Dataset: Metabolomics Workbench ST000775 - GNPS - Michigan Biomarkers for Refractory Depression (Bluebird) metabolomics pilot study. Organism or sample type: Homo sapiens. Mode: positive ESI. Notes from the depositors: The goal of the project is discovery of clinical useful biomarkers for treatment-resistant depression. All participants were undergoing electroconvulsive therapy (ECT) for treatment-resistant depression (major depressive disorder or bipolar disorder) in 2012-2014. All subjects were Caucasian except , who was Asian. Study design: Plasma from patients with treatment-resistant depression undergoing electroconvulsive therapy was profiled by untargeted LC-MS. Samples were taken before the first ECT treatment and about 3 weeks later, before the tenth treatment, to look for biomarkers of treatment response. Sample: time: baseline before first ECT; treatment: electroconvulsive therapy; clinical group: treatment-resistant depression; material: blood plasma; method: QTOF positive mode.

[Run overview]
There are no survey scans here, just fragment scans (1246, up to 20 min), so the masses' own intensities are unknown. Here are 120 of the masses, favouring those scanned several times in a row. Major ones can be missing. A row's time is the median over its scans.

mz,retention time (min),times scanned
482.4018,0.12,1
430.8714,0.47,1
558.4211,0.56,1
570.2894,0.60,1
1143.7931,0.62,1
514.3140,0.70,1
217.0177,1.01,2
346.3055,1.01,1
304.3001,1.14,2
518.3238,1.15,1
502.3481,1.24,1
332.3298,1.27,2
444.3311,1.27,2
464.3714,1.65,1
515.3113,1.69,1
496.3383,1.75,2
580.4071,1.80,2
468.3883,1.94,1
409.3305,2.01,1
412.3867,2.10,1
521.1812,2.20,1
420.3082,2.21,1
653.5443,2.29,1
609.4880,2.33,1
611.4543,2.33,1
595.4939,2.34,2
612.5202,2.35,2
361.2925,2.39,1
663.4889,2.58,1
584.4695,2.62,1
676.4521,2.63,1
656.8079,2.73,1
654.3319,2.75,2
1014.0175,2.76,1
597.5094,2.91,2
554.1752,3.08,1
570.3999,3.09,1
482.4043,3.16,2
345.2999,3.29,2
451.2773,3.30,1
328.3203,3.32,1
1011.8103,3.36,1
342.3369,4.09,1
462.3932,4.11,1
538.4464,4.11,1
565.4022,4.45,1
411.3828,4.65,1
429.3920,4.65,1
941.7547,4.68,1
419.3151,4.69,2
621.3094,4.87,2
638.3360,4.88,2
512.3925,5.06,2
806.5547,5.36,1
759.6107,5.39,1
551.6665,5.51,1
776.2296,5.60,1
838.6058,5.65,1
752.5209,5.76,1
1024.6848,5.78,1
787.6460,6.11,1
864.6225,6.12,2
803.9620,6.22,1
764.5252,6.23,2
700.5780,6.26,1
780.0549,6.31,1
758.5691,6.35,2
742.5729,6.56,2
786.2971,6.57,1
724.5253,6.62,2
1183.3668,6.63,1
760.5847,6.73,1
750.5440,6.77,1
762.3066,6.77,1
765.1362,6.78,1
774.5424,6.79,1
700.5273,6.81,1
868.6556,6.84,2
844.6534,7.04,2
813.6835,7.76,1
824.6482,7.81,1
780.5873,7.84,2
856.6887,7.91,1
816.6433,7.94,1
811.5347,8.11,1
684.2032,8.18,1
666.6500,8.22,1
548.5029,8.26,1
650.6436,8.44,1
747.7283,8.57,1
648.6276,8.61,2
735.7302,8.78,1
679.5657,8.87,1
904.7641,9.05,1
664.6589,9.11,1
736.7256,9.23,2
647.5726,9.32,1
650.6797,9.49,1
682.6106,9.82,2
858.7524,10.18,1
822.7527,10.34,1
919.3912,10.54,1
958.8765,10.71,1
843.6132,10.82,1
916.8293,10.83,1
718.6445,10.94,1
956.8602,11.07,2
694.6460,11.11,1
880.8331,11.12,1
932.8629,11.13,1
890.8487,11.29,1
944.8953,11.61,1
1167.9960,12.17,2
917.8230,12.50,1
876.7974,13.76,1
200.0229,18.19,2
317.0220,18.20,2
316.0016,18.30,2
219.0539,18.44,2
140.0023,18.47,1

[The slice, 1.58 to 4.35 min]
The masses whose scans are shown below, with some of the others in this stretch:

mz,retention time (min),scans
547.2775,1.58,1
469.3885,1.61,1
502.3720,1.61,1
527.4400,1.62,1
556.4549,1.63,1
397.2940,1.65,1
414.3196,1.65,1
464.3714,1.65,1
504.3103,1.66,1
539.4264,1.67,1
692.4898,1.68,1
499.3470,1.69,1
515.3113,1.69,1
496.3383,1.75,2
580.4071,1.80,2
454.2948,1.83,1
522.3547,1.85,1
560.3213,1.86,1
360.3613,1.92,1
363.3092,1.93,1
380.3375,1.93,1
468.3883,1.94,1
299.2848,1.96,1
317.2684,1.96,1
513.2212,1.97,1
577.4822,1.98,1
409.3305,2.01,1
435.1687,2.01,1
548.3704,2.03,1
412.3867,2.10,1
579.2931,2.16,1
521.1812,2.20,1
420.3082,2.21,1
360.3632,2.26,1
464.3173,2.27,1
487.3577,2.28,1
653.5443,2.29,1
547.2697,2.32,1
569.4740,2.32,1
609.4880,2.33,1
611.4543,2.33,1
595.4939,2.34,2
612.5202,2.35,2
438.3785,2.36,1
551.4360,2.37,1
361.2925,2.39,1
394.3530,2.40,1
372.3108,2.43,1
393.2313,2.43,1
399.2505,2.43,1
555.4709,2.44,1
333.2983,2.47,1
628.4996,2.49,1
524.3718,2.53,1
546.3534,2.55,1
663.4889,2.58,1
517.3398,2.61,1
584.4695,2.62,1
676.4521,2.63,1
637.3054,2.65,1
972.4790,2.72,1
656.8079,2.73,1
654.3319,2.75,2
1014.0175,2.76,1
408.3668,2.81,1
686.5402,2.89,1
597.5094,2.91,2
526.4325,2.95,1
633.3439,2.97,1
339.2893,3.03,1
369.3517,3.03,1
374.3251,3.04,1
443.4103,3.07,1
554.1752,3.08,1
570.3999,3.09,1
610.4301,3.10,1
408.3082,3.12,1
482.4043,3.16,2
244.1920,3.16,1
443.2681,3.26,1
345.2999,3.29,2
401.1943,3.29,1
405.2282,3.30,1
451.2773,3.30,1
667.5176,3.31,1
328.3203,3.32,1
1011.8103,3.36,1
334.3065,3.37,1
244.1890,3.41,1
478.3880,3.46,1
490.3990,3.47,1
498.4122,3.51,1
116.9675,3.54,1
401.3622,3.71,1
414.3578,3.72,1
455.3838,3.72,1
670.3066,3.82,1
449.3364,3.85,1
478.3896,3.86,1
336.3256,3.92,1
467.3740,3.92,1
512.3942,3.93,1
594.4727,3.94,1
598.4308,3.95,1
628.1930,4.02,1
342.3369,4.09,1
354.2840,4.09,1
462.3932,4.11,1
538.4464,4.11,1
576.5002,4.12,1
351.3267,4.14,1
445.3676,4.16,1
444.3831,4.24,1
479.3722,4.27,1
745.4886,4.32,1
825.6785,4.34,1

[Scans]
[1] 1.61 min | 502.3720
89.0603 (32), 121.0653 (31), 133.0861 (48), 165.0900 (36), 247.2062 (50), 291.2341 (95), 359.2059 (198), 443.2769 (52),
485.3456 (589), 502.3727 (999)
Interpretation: Ion C27H52NO7+, likely [M+NH4]+ of C27H48O7; structure open. Estimated probability 0.90. Class: Benzene and substituted derivatives.
Possible structures for C27H48O7 [M+NH4]+ (probability):
CCCCCCC(C)(C)c1ccc(OCCOCCOCCOCCOCCOCCO)cc1, p=0.13
CCCCCCCCCc1ccc(OCCOCCOCCOCCOCCOCCO)cc1, p=0.12
not listed, p=0.75
Peaks:
121.0653 C8H9O+
247.2062 C17H27O+
359.2059 C18H31O7+
485.3456 C27H49O7+ (NH3 lost)
502.3727 C27H52NO7+ (precursor)

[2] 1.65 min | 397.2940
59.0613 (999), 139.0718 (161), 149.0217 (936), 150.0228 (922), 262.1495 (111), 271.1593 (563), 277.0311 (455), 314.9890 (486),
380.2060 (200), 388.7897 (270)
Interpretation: Fragments with one fitting formula: 59.0613 C2H7N2+.

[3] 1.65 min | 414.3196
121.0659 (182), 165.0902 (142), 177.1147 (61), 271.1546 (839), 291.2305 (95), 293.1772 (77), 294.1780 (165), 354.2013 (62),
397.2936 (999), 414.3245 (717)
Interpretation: Ion C23H44NO5+, likely [M+NH4]+ of C23H40O5; structure open. Estimated probability 0.91.
Peaks:
121.0659 C8H9O+
165.0902 C10H13O2+
271.1546 C14H23O5+
397.2936 C23H41O5+ (NH3 lost)
414.3245 C23H44NO5+ (precursor)

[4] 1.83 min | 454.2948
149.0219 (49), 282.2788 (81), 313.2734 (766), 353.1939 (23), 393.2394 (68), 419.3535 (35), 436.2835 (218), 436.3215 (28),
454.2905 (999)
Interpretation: A weak lead: LPE 16:0, C21H44NO7P, [M+H]+. Estimated probability 0.60.
Peaks:
282.2788 C18H36NO+
313.2734 C19H37O3+
393.2394 C19H38O6P+ (C2H7NO lost)
436.2835 C21H43NO6P+ (H2O lost)
454.2905 C21H45NO7P+ (precursor)

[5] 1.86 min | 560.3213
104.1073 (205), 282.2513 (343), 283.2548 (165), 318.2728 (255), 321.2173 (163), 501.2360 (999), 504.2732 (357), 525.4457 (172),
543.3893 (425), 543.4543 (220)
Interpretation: Fragments with one fitting formula: 104.1073 C5H14NO+. Possible markers: 104.1073 (choline).

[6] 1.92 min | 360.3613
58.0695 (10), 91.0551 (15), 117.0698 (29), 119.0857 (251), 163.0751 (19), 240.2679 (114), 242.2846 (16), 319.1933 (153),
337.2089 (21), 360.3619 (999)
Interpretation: Tentatively (4-ethylphenyl)methyl-dimethyl-tetradecylazanium, CCCCCCCCCCCCCC[N+](C)(C)Cc1ccc(CC)cc1 or a related isomer (C25H46N, [M]+). Estimated probability 0.67. Class: Benzene and substituted derivatives.
Peaks:
91.0551 C7H7+
117.0698 C9H9+
119.0857 C9H11+
240.2679 C16H34N+
242.2846 C16H36N+
360.3619 C25H46N+ (precursor)

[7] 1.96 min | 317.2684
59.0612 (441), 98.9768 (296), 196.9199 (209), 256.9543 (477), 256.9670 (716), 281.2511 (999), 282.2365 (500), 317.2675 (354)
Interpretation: Ion formula probably C18H37O4+.

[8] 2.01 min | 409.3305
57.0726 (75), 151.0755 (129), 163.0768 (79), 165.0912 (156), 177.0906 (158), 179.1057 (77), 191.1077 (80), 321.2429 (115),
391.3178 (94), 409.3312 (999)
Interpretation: The ion is best explained as C25H45O4+.
Peaks:
151.0755 C9H11O2+
163.0768 C10H11O2+
165.0912 C10H13O2+
177.0906 C11H13O2+
179.1057 C11H15O2+
191.1077 C12H15O2+
321.2429 C20H33O3+ (C5H12O lost)
409.3312 C25H45O4+ (precursor)

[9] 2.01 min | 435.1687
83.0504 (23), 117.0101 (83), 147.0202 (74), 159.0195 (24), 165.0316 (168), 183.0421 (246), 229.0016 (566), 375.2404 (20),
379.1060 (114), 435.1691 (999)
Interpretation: Ion C19H33O7P2+, likely [M+H]+ of C19H32O7P2; structure open. Estimated probability 0.94. Class: Benzene and substituted derivatives.
Possible structures for C19H32O7P2 [M+H]+ (probability):
CC(C)(C)c1ccc(OP2OCC(CO)(COP(O)O)CO2)c(C(C)(C)C)c1 (in silico), p=0.20
not listed, p=0.80
Peaks:
83.0504 C5H7O+
147.0202 C5H8O3P+
165.0316 C5H10O4P+
229.0016 C5H11O6P2+
379.1060 C15H25O7P2+ (C4H8 lost)
435.1691 C19H33O7P2+ (precursor)

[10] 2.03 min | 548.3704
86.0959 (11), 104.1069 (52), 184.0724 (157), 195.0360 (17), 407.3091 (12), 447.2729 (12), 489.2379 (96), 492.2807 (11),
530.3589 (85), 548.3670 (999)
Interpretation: [M+H]+ of LPC 20:2, C28H54NO7P (rule-based lipid annotation).
Peaks:
86.0959 C5H12N+
104.1069 C5H14NO+
184.0724 C5H15NO4P+
530.3589 C28H53NO6P+ (H2O lost)
548.3670 C28H55NO7P+ (precursor)

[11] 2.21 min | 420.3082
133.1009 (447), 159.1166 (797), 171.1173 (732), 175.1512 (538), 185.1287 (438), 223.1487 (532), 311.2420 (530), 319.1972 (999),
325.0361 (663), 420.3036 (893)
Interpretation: Fragments with one fitting formula: 171.1173 C13H15+, 159.1166 C12H15+, 133.1009 C10H13+.

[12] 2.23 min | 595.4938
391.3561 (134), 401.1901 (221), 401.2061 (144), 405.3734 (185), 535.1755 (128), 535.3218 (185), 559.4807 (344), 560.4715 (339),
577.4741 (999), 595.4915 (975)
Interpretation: Ion formula probably C36H67O6+.

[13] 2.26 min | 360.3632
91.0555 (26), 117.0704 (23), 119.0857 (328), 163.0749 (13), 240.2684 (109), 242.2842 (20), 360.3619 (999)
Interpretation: Tentatively (4-ethylphenyl)methyl-dimethyl-tetradecylazanium, CCCCCCCCCCCCCC[N+](C)(C)Cc1ccc(CC)cc1 or a related isomer (C25H46N, [M]+). Estimated probability 0.62. Class: Benzene and substituted derivatives.
Peaks:
91.0555 C7H7+
117.0704 C9H9+
119.0857 C9H11+
240.2684 C16H34N+
242.2842 C16H36N+
360.3619 C25H46N+ (precursor)

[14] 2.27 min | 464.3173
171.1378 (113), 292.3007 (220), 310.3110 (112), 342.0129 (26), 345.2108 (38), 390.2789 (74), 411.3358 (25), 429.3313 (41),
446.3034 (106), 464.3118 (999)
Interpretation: Candidate ion formulas, none certain: C30H42NO3+ 0.67. Assuming C30H42NO3+: peaks explained: 446.3034 C30H40NO2+, 390.2789 C27H36NO+, 171.1378 C10H19O2+.

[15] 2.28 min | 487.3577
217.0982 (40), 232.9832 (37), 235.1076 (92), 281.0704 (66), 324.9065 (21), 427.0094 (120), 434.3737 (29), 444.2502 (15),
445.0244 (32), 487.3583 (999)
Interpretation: Ion formula probably C25H52NaO7+. This ion alone may not settle the call.

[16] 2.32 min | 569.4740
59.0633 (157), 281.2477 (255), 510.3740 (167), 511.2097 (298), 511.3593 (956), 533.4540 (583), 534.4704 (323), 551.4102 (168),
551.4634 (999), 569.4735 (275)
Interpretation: Precursor loses H2O to 551.4634, 2 H2O to 533.4540.

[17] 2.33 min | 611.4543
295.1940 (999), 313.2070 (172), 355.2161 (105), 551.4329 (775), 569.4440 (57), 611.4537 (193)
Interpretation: Candidate ion formulas, none certain: C34H64N2O5P+ 0.84. Top candidate: [M+H]+ of C34H63N2O5P. Assuming C34H64N2O5P+: fragment formulas: 569.4440 C32H62N2O4P+, 551.4329 C32H60N2O3P+, 355.2161 C18H32N2O3P+. Precursor loses C2H4O2 to 551.4329.

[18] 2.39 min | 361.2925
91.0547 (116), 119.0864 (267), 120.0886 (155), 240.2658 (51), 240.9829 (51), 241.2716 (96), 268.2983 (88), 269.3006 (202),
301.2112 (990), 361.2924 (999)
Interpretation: Fragments with one fitting formula: 119.0864 C9H11+, 91.0547 C7H7+.

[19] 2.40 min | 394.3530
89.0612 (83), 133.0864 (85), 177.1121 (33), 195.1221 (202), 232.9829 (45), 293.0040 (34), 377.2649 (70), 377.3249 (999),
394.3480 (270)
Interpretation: Ion C21H48NO5+, likely [M+NH4]+ of C21H44O5; structure open. Estimated probability 0.91. Class: Organooxygen compounds.
Possible structures for C21H44O5 [M+NH4]+ (probability):
2-[2-[2-(2-tridecoxyethoxy)ethoxy]ethoxy]ethanol, CCCCCCCCCCCCCOCCOCCOCCOCCO, p=0.13
2-[2-[2-[2-(11-methyldodecoxy)ethoxy]ethoxy]ethoxy]ethanol, CC(C)CCCCCCCCCCOCCOCCOCCOCCO, p=0.03
not listed, p=0.84
Peaks:
195.1221 C8H19O5+
377.3249 C21H45O5+ (NH3 lost)

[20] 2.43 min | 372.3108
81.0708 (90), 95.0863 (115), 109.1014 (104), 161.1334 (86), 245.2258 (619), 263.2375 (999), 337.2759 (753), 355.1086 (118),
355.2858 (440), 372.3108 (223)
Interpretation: The ion is C21H42NO4+. Estimated probability 1.00. Class: Fatty Acyls.
Peaks:
81.0708 C6H9+
95.0863 C7H11+
109.1014 C8H13+
161.1334 C12H17+
245.2258 C18H29+
263.2375 C18H31O+
337.2759 C21H37O3+ (H2O + NH3 lost)
355.2858 C21H39O4+ (NH3 lost)
372.3108 C21H42NO4+ (precursor)

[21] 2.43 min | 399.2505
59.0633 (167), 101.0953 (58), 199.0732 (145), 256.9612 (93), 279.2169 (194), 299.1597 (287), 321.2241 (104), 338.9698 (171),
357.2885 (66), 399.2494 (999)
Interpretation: The ion is C18H40O7P+.

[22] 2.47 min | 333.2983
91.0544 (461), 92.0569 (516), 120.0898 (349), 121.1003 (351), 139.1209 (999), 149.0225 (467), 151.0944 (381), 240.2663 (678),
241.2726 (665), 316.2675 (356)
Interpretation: Ion formula probably C19H41O4+. This spectrum alone may not be enough to confirm it.

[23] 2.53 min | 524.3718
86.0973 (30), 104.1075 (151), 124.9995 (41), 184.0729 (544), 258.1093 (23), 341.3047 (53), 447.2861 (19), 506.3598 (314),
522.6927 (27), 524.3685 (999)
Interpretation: Level 3: LPC 18:0 | C26H54NO7P | [M+H]+.
Peaks:
86.0973 C5H12N+
104.1075 C5H14NO+
124.9995 C2H6O4P+
184.0729 C5H15NO4P+
258.1093 C8H21NO6P+
341.3047 C21H41O3+
506.3598 C26H53NO6P+ (H2O lost)
524.3685 C26H55NO7P+ (precursor)

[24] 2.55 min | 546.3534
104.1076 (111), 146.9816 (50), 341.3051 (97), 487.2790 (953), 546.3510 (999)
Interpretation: Comes out with scan 23, and together they fit one molecule, C26H54NO7P, as [M+H]+ there and [M+Na]+ here. [M+Na]+ of LPC 18:0, C26H54NO7P; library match, given at the level the spectrum supports. Compound class: lysophosphatidylcholine.
Peaks:
104.1076 C5H14NO+
146.9816 C2H5NaO4P+
341.3051 C21H41O3+
487.2790 C23H45NaO7P+ (C3H9N lost)
546.3510 C26H54NNaO7P+ (precursor)

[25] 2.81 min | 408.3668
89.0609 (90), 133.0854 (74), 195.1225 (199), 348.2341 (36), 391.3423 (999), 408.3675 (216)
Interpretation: Ion C22H50NO5+, likely [M+NH4]+ of C22H46O5; structure open. Estimated probability 0.94. Class: Organooxygen compounds.
Possible structures for C22H46O5 [M+NH4]+ (probability):
2-[2-[2-(2-tetradecoxyethoxy)ethoxy]ethoxy]ethanol, CCCCCCCCCCCCCCOCCOCCOCCOCCO, p=0.50
not listed, p=0.50
Peaks:
195.1225 C8H19O5+
391.3423 C22H47O5+ (NH3 lost)
408.3675 C22H50NO5+ (precursor)

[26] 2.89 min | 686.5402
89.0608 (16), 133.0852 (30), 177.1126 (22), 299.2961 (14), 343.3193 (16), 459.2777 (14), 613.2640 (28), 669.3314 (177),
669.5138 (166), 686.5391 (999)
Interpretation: The ion is C35H76NO11+. Estimated probability 0.93. Class: Organooxygen compounds.
Peaks:
89.0608 C4H9O2+
133.0852 C6H13O3+
177.1126 C8H17O4+
299.2961 C19H39O2+
343.3193 C21H43O3+
459.2777 C20H43O11+
669.5138 C35H73O11+ (NH3 lost)
686.5391 C35H76NO11+ (precursor)

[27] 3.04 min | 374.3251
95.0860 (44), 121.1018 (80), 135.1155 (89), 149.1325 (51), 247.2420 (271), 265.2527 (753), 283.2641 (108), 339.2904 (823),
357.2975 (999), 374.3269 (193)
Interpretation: The ion is C21H44NO4+. Estimated probability 1.00. Class: Glycerolipids.
Peaks:
95.0860 C7H11+
121.1018 C9H13+
149.1325 C11H17+
247.2420 C18H31+
265.2527 C18H33O+
283.2641 C18H35O2+ (C3H9NO2 lost)
339.2904 C21H39O3+ (H2O + NH3 lost)
374.3269 C21H44NO4+ (precursor)

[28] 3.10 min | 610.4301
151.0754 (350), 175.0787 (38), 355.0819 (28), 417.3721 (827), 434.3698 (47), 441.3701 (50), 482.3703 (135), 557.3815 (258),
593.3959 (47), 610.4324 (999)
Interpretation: Ion C34H60NO8+, likely [M+NH4]+ of C34H56O8; structure open. Estimated probability 0.99. Class: Prenol lipids.
Possible structures for C34H56O8 [M+NH4]+ (probability):
Cc1c(OC2OC(C(=O)O)C(O)C(O)C2O)cc2c(c1C)OC(C)(CCCC(C)CCCC(C)CCCC(C)C)CC2 (in silico), p=0.19
not listed, p=0.81
Peaks:
151.0754 C9H11O2+
417.3721 C28H49O2+
482.3703 C24H52NO8+
557.3815 C34H53O6+ (2 H2O + NH3 lost)
610.4324 C34H60NO8+ (precursor)

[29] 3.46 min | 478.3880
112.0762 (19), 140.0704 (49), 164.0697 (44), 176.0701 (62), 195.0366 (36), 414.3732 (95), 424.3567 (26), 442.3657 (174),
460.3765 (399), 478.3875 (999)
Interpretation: The ion is C29H52NO4+. Estimated probability 0.99.
Peaks:
112.0762 C6H10NO+
140.0704 C7H10NO2+
176.0701 C10H10NO2+
414.3732 C28H48NO+ (CH2O2 + H2O lost)
424.3567 C29H46NO+ (3 H2O lost)
442.3657 C29H48NO2+ (2 H2O lost)
460.3765 C29H50NO3+ (H2O lost)
478.3875 C29H52NO4+ (precursor)

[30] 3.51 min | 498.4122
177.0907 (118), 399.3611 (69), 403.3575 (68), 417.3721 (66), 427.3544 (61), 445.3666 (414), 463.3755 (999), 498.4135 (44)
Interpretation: Ion C29H56NO5+, likely [M+NH4]+ of C29H52O5; structure open.

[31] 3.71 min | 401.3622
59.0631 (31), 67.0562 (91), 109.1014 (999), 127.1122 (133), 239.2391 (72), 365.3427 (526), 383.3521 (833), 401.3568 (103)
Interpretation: Ion C24H49O4+, likely [M+H]+ of C24H48O4; structure open. Estimated probability 1.00. Class: Fatty Acyls.
Peaks:
109.1014 C8H13+
127.1122 C8H15O+
239.2391 C16H31O+
365.3427 C24H45O2+ (2 H2O lost)
383.3521 C24H47O3+ (H2O lost)

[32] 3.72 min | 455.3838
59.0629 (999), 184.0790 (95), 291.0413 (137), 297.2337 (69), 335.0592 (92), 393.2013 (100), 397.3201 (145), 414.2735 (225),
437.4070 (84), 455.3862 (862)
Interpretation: The ion is C26H51N2O4+. This ion alone may not settle the call.

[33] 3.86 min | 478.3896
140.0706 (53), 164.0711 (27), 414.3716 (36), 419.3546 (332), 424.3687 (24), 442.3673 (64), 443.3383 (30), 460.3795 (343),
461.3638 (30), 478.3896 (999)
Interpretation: Precursor ion composition C29H52NO4+; no structure assigned.
Peaks:
140.0706 C7H10NO2+
164.0711 C9H10NO2+
419.3546 C27H47O3+ (C2H5NO lost)
442.3673 C29H48NO2+ (2 H2O lost)
460.3795 C29H50NO3+ (H2O lost)
461.3638 C29H49O4+ (NH3 lost)
478.3896 C29H52NO4+ (precursor)

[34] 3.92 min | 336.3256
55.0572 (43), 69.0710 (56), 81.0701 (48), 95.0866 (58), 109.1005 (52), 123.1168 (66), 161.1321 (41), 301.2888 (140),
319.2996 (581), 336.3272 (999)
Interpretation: The ion is C22H42NO+. Estimated probability 0.99.
Peaks:
69.0710 C5H9+
81.0701 C6H9+
95.0866 C7H11+
109.1005 C8H13+
123.1168 C9H15+
161.1321 C12H17+
301.2888 C22H37+ (H2O + NH3 lost)
319.2996 C22H39O+ (NH3 lost)
336.3272 C22H42NO+ (precursor)

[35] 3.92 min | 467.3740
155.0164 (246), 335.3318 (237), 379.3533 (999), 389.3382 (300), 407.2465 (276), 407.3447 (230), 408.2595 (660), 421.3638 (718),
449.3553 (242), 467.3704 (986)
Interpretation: Precursor loses C5H8O4 to 335.3318.

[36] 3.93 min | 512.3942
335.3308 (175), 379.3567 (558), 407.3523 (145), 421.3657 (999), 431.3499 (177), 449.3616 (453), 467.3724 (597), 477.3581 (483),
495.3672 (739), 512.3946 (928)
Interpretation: Ion C29H54NO6+, likely [M+NH4]+ of C29H50O6; structure open. Estimated probability 0.88.
Peaks:
335.3308 C23H43O+
379.3567 C25H47O2+
407.3523 C26H47O3+
421.3657 C27H49O3+ (C2H5NO3 lost)
431.3499 C28H47O3+
449.3616 C28H49O4+ (CH5NO2 lost)
467.3724 C28H51O5+ (CH3NO lost)
477.3581 C29H49O5+ (H2O + NH3 lost)
495.3672 C29H51O6+ (NH3 lost)
512.3946 C29H54NO6+ (precursor)

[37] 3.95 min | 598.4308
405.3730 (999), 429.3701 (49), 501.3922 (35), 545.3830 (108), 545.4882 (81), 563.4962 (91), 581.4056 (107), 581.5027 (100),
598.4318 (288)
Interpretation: Ion C33H60NO8+, likely [M+NH4]+ of C33H56O8; structure open. Estimated probability 0.93.
Possible structures for C33H56O8 [M+NH4]+ (probability):
CCCCCCCCCCCCCCCCCCCCCc1cc(O)cc(OC2OC(C(=O)O)C(O)C(O)C2O)c1 (in silico), p=0.21
not listed, p=0.79
Peaks:
405.3730 C27H49O2+
545.3830 C33H53O6+ (2 H2O + NH3 lost)
581.4056 C33H57O8+ (NH3 lost)
598.4318 C33H60NO8+ (precursor)

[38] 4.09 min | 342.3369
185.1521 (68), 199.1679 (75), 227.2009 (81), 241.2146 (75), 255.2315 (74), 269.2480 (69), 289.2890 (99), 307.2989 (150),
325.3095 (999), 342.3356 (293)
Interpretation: The ion is C21H44NO2+. Estimated probability 0.91.
Possible structures for C21H40O2 [M+NH4]+ (probability):
10-[(1R,2S)-2-octylcyclopropyl]decanoic acid, CCCCCCCCC1CC1CCCCCCCCCC(=O)O, p=0.14
CCCCCCC1CC1CCCCCCCCCCCC(=O)O (in silico), p=0.07
not listed, p=0.79
Peaks:
227.2009 C14H27O2+
255.2315 C16H31O2+ (C5H13N lost)
269.2480 C17H33O2+ (C4H11N lost)
289.2890 C21H37+ (2 H2O + NH3 lost)
307.2989 C21H39O+ (H2O + NH3 lost)
325.3095 C21H41O2+ (NH3 lost)
342.3356 C21H44NO2+ (precursor)

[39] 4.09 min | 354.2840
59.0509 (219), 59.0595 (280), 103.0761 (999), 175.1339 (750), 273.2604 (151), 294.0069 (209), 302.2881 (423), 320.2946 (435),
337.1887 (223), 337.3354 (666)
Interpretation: Fragments with one fitting formula: 103.0761 C5H11O2+, 59.0595 C2H7N2+.

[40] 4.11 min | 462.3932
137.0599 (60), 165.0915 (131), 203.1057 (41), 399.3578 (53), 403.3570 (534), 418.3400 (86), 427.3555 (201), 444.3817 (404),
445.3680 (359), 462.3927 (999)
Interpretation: The ion is C29H52NO3+. Estimated probability 0.98.
Peaks:
137.0599 C8H9O2+
165.0915 C10H13O2+
203.1057 C13H15O2+
403.3570 C27H47O2+ (C2H5NO lost)
427.3555 C29H47O2+ (H2O + NH3 lost)
444.3817 C29H50NO2+ (H2O lost)
445.3680 C29H49O3+ (NH3 lost)
462.3927 C29H52NO3+ (precursor)

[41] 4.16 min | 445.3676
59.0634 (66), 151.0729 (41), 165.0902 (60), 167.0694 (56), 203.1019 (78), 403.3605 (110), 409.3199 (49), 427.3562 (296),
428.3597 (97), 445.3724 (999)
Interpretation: Precursor loses C2H2O to 403.3605.

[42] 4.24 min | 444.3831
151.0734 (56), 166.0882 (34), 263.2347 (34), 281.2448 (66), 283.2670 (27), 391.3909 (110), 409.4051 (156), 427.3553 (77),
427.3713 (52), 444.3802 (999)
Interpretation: No annotation.

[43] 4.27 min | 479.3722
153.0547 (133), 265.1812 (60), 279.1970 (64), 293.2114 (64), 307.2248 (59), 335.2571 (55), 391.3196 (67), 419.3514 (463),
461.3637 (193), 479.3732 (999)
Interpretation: The ion is C29H51O5+. Estimated probability 0.93.
Peaks:
153.0547 C8H9O3+
265.1812 C16H25O3+
279.1970 C17H27O3+
293.2114 C18H29O3+
335.2571 C21H35O3+
391.3196 C25H43O3+ (C4H8O2 lost)
419.3514 C27H47O3+ (C2H4O2 lost)
461.3637 C29H49O4+ (H2O lost)
479.3732 C29H51O5+ (precursor)

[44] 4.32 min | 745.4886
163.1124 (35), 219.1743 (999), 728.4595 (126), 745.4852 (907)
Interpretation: Tentatively CC(C)(C)c1cc(Cn2c(=O)n(Cc3cc(C(C)(C)C)c(O)c(C(C)(C)C)c3)c(=O)n(Cc3cc(C(C)(C)C)c(O)c(C(C)(C)C)c3)c2=O)ccc1O (C44H61N3O6, [M+NH4]+). Estimated probability 0.67. Class: Benzene and substituted derivatives.
Possible structures for C44H61N3O6 [M+NH4]+ (probability):
CC(C)(C)c1cc(Cn2c(=O)n(Cc3cc(C(C)(C)C)c(O)c(C(C)(C)C)c3)c(=O)n(Cc3cc(C(C)(C)C)c(O)c(C(C)(C)C)c3)c2=O)ccc1O, p=0.67
not listed, p=0.33
Peaks:
219.1743 C15H23O+
728.4595 C44H62N3O6+ (NH3 lost)
745.4852 C44H65N4O6+ (precursor)

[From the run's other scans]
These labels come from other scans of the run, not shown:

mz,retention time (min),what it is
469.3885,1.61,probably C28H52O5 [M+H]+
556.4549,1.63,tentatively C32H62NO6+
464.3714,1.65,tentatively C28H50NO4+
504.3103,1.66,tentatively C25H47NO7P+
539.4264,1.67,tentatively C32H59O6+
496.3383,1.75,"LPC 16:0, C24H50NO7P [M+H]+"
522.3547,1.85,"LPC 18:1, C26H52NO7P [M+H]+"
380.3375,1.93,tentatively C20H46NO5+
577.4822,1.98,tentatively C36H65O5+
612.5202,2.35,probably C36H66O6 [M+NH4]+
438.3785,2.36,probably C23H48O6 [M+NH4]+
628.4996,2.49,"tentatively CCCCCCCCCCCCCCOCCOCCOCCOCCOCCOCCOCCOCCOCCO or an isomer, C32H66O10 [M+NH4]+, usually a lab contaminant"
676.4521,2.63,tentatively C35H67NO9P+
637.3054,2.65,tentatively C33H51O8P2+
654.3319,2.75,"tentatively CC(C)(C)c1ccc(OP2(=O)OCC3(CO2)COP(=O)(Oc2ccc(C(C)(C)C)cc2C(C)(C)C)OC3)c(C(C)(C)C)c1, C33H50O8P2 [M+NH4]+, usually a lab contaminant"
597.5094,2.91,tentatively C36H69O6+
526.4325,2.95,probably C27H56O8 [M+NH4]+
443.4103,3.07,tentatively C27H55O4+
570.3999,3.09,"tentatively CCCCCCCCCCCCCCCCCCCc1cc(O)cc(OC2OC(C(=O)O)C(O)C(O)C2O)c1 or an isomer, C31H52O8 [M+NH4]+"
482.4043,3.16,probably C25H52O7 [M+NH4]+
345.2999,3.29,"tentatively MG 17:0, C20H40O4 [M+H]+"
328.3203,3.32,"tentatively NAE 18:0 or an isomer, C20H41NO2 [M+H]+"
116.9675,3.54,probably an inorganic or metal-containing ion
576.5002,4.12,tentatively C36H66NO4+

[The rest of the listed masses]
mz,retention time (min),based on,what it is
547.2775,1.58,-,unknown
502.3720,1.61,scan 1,probably C27H48O7 [M+NH4]+
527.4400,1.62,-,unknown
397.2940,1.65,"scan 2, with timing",probably [M+H]+ of the molecule that gives 414.3196 (C23H40O5)
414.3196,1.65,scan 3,probably C23H40O5 [M+NH4]+
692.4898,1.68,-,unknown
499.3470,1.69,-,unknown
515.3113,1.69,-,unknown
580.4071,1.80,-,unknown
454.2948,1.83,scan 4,"tentatively LPE 16:0, C21H44NO7P [M+H]+"
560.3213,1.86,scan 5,unknown
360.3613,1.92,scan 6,"tentatively (4-ethylphenyl)methyl-dimethyl-tetradecylazanium or an isomer, C25H46N [M]+, usually a lab contaminant"
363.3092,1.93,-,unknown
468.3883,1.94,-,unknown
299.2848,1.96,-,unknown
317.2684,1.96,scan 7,tentatively C18H37O4+
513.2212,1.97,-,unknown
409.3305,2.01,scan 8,C25H45O4+
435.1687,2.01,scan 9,probably C19H32O7P2 [M+H]+
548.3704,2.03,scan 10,"LPC 20:2, C28H54NO7P [M+H]+"
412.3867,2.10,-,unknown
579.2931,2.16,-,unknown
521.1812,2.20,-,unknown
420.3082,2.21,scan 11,unknown
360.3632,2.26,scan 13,"tentatively (4-ethylphenyl)methyl-dimethyl-tetradecylazanium or an isomer, C25H46N [M]+, usually a lab contaminant"
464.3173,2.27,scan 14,unknown
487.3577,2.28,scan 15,tentatively C25H52NaO7+
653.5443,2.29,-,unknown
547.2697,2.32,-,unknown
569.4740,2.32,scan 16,unknown
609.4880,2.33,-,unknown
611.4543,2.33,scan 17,unknown
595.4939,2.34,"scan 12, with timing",probably [M+H]+ of the molecule that gives 612.5202 (C36H66O6)
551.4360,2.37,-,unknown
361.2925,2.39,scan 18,unknown
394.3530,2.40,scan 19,probably C21H44O5 [M+NH4]+
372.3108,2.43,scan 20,C21H42NO4+
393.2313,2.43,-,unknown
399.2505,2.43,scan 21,probably C18H40O7P+
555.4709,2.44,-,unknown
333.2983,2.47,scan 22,tentatively C19H41O4+
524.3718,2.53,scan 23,"LPC 18:0, C26H54NO7P [M+H]+"
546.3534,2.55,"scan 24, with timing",probably [M+Na]+ of the molecule that gives 524.3718 (LPC 18:0)
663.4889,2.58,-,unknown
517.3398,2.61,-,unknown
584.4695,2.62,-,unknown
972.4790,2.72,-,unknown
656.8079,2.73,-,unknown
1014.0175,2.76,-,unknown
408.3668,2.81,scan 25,probably C22H46O5 [M+NH4]+
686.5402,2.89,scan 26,C35H76NO11+
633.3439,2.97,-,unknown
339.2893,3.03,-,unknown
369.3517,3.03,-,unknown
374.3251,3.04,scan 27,C21H44NO4+
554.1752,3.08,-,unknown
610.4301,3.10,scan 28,probably C34H56O8 [M+NH4]+
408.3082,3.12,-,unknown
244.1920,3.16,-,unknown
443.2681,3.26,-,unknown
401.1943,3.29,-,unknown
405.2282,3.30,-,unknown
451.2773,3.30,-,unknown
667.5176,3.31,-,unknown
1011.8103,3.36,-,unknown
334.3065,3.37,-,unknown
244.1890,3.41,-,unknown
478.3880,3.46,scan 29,C29H52NO4+
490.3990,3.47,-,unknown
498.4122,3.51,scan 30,probably C29H52O5 [M+NH4]+
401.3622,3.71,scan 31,probably C24H48O4 [M+H]+
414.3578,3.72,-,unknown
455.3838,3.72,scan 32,probably C26H51N2O4+
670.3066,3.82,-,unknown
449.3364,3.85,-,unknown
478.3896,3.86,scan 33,C29H52NO4+
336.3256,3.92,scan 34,C22H42NO+
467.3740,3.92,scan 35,unknown
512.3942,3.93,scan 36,probably C29H50O6 [M+NH4]+
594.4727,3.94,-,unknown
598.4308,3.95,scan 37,probably C33H56O8 [M+NH4]+
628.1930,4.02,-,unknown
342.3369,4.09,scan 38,C21H44NO2+
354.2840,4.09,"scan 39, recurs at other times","unknown (perhaps background, or a peak's tail)"
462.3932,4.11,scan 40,C29H52NO3+
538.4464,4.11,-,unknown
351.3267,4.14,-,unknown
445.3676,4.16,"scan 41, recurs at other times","unknown (perhaps background, or a peak's tail)"
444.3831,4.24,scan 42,unknown
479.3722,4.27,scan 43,C29H51O5+
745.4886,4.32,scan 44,"tentatively CC(C)(C)c1cc(Cn2c(=O)n(Cc3cc(C(C)(C)C)c(O)c(C(C)(C)C)c3)c(=O)n(Cc3cc(C(C)(C)C)c(O)c(C(C)(C)C)c3)c2=O)ccc1O, C44H61N3O6 [M+NH4]+, usually a lab contaminant"
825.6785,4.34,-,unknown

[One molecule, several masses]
- At 1.65 min, 2 masses probably come from one molecule, C23H40O5: 414.3196 [M+NH4]+ and 397.2940 [M+H]+.
- At 2.35 min, 2 masses probably come from one molecule, C36H66O6: 612.5202 [M+NH4]+ and 595.4939 [M+H]+.
- At 2.53 min, 2 masses probably come from one molecule, LPC 18:0 (C26H54NO7P): 524.3718 [M+H]+ and 546.3534 [M+Na]+.